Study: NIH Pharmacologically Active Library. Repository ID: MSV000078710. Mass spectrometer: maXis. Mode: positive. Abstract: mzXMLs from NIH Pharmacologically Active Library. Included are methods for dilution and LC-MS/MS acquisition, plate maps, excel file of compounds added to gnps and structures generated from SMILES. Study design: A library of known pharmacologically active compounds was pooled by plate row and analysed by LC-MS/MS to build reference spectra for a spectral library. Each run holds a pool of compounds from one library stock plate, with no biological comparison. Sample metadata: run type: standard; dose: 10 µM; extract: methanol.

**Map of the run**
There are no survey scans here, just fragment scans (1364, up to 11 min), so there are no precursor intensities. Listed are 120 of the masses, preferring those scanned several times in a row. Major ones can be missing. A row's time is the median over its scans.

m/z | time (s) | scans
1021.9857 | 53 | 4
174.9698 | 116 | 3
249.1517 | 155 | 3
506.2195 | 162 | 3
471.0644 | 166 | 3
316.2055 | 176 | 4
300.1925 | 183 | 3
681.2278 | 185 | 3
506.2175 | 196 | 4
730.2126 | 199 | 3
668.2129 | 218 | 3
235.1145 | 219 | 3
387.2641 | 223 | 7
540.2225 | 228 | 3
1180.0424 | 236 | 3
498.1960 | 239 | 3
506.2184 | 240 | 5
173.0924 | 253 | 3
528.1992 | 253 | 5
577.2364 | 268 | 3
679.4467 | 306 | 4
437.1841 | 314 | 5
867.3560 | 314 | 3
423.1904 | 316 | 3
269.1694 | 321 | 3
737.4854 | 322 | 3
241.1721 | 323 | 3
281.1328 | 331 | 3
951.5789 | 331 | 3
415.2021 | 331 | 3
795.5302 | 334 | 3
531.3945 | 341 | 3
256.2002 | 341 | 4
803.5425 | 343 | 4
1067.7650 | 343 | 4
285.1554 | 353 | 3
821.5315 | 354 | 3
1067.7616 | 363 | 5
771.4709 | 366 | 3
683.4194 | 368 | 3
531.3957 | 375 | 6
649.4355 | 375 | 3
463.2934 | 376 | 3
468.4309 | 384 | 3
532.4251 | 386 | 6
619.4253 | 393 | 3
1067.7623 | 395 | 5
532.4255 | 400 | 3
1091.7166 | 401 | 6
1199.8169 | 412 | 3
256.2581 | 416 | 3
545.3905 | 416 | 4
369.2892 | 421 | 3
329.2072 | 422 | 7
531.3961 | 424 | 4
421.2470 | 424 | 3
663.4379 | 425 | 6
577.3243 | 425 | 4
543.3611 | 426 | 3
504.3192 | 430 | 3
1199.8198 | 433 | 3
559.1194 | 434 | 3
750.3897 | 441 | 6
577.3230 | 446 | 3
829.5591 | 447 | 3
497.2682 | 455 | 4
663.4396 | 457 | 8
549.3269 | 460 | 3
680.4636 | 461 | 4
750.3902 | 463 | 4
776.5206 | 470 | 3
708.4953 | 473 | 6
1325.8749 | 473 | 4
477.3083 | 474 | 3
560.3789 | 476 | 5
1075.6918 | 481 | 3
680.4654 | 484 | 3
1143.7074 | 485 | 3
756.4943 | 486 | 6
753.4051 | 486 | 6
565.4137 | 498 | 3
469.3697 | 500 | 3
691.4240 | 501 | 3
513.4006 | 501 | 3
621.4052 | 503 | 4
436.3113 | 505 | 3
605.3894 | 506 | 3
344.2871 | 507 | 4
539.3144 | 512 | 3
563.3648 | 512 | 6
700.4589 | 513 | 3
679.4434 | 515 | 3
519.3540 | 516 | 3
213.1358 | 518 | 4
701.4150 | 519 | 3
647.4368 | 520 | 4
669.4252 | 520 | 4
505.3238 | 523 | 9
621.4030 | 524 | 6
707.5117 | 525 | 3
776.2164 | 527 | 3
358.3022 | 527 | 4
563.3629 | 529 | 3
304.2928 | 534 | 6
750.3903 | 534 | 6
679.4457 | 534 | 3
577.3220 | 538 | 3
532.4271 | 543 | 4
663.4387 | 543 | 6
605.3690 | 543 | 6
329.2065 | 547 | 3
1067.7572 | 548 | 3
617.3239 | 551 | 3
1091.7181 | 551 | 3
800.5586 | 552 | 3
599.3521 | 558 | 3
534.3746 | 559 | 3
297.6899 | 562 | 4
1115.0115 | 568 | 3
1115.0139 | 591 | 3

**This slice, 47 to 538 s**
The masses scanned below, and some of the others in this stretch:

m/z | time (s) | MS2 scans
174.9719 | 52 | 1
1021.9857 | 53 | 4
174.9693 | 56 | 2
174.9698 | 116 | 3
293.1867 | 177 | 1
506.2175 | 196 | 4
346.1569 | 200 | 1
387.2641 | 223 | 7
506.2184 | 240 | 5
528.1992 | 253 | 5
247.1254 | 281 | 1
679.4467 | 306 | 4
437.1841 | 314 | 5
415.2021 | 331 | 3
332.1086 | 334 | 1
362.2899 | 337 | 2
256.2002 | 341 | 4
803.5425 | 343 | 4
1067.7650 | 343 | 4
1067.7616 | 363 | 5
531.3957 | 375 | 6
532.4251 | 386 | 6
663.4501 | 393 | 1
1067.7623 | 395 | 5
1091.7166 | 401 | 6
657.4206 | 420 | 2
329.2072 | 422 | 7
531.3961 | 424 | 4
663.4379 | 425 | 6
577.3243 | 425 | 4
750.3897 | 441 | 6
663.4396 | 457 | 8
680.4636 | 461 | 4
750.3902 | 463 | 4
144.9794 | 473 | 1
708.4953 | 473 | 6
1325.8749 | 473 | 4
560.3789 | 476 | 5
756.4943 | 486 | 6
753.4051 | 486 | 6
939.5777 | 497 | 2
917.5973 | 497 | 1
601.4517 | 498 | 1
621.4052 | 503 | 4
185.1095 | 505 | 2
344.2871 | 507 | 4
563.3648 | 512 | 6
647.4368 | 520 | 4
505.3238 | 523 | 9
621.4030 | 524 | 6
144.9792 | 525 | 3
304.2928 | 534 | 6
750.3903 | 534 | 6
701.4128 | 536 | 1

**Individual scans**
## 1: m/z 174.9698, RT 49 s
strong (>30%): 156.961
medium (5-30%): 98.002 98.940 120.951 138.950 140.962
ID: Likely inorganic or metal-containing ion. Estimated probability 0.80.

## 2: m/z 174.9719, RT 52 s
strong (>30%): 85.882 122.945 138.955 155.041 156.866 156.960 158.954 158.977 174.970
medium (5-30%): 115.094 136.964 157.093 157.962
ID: Likely inorganic or metal-containing ion. A better scan would help confirm this. Estimated probability 0.78.

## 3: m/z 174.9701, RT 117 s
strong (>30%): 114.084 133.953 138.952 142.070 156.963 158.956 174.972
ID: Likely inorganic or metal-containing ion. A better scan would help confirm this. Estimated probability 0.72.

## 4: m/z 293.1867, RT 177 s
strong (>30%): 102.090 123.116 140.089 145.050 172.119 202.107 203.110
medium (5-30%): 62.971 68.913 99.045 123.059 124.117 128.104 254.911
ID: Best ion formula, uncertain: C16H25N2O3+. A better scan would help confirm this. Much of the strong signal is not assigned to this ion.

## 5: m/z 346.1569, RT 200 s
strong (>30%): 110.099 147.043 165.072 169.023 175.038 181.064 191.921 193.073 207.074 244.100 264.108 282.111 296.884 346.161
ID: Best ion formula, uncertain: C18H24N3O2S+. A better scan would help confirm this. Estimated probability 0.71.
Assigned peaks:
147.043 C9H7O2+ (C9H17N3S lost)
165.072 C10H13S+ (C8H11N3O2 lost)
181.064 C13H9O+ (C5H15N3OS lost)
264.108 C14H18NO2S+ (C4H6N2 lost)
346.161 C18H24N3O2S+ (precursor)

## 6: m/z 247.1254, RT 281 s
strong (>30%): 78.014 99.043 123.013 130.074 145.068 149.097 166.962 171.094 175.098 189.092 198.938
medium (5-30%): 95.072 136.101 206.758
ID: Best ion formula, uncertain: C17H15N2+. A better scan would help confirm this. Much of the strong signal is not assigned to this ion.

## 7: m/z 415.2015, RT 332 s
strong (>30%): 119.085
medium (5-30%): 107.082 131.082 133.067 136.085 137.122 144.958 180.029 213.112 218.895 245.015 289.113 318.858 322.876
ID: Best ion formula, uncertain: C26H27N2O3+. A better scan would help confirm this. Estimated probability 0.75.
Assigned peaks:
107.082 C3H11N2O2+
119.085 C9H11+
131.082 C5H11N2O2+

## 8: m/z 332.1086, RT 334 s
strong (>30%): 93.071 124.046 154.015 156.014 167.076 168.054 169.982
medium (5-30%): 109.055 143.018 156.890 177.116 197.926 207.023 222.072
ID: Best ion formula, uncertain: C18H19ClNO3+. A better scan would help confirm this. Much of the strong signal is not assigned to this ion.

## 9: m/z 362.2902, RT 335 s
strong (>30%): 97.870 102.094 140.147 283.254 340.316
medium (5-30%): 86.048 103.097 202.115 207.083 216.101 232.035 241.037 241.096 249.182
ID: Best ion formula, uncertain: C19H40NO5+. A better scan would help confirm this. Much of the strong signal is not assigned to this ion.

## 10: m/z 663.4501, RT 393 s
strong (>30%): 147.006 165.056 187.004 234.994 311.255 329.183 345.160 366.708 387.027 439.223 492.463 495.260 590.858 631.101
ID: Best ion formula, uncertain: C42H64O4P+. A better scan would help confirm this.

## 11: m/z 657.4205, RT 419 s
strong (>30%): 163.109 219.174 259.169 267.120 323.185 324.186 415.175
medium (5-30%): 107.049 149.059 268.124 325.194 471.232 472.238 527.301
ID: Best ion formula, uncertain: C31H57N6O9+. This spectrum alone may not be enough to confirm it. Estimated probability 0.51.
Assigned peaks:
107.049 C7H7O+
149.059 C9H9O2+
163.109 C6H15N2O3+
219.174 C15H23O+
471.232 C22H35N2O9+ (C9H22N4 lost)
472.238 C20H34N5O8+ (C11H23NO lost)
527.301 C25H43N4O8+ (C6H14N2O lost)

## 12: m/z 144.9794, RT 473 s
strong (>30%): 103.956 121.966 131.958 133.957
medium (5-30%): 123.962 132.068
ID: Likely inorganic or metal-containing ion. Estimated probability 0.80.

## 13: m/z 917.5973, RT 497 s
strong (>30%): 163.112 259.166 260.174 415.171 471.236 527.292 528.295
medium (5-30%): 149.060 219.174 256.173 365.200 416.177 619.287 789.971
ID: Best ion formula, uncertain: C56H87O6P2+. This ion alone may not settle the call.

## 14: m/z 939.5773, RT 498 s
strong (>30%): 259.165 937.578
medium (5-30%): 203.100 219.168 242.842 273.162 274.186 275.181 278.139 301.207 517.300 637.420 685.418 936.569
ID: Best ion formula, uncertain: C56H86NaO6P2+. This ion alone may not settle the call.

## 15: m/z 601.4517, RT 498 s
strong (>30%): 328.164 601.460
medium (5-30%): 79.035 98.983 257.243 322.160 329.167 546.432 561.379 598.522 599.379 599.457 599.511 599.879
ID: Best ion formula, uncertain: C33H62NO8+. What was isolated is the M+1 isotope of that ion.

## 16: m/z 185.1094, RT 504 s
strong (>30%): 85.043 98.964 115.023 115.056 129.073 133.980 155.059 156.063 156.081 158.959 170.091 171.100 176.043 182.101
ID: Best ion formula, uncertain: C12H13N2+. A better scan would help confirm this. Much of the strong signal is not assigned to this ion.

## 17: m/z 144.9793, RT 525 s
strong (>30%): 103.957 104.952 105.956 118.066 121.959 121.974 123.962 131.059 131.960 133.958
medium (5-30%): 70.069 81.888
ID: Likely inorganic or metal-containing ion. A better scan would help confirm this. Estimated probability 0.75.

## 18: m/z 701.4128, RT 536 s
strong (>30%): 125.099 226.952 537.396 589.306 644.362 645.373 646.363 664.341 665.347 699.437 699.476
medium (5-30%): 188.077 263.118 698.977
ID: Best ion formula, uncertain: C42H63KO4P+. This ion alone may not settle the call. Much of the strong signal is not assigned to this ion.

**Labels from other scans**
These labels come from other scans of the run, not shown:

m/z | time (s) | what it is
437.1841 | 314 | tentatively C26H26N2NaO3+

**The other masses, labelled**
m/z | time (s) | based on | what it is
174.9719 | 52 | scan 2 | probably an inorganic or metal-containing ion
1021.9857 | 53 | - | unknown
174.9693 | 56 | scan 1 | probably an inorganic or metal-containing ion
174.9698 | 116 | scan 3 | probably an inorganic or metal-containing ion
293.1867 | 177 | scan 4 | tentatively C16H25N2O3+ (the spectrum may be mixed)
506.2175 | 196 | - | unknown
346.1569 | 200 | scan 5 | tentatively C18H24N3O2S+
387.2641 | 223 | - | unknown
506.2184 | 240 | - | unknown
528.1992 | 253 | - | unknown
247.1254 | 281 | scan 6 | tentatively C17H15N2+ (the spectrum may be mixed)
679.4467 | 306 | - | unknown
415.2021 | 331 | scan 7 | tentatively C26H27N2O3+
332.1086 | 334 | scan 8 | tentatively C18H19ClNO3+ (the spectrum may be mixed)
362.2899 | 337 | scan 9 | tentatively C19H40NO5+ (the spectrum may be mixed)
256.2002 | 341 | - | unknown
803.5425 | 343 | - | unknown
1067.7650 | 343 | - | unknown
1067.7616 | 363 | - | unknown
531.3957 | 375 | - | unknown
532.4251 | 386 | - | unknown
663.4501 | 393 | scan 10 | tentatively C42H64O4P+, in a PEG-type series, so probably a contaminant
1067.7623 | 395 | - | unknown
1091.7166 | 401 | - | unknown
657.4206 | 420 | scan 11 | tentatively C31H57N6O9+
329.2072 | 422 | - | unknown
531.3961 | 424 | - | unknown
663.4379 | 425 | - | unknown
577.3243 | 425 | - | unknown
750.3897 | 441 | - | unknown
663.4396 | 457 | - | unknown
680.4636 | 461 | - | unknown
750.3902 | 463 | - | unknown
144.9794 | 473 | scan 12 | probably an inorganic or metal-containing ion
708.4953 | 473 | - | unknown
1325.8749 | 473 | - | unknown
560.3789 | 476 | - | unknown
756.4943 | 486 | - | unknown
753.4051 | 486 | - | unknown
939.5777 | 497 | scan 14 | tentatively C56H86NaO6P2+
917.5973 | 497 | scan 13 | tentatively C56H87O6P2+
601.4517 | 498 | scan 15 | perhaps an isotope peak of C33H62NO8+
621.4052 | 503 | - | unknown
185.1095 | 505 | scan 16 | tentatively C12H13N2+ (the spectrum may be mixed)
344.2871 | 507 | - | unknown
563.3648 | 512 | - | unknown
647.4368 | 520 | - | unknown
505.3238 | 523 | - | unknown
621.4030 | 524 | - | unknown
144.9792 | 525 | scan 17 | probably an inorganic or metal-containing ion
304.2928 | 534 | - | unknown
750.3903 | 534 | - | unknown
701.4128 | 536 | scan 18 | tentatively C42H63KO4P+ (the spectrum may be mixed)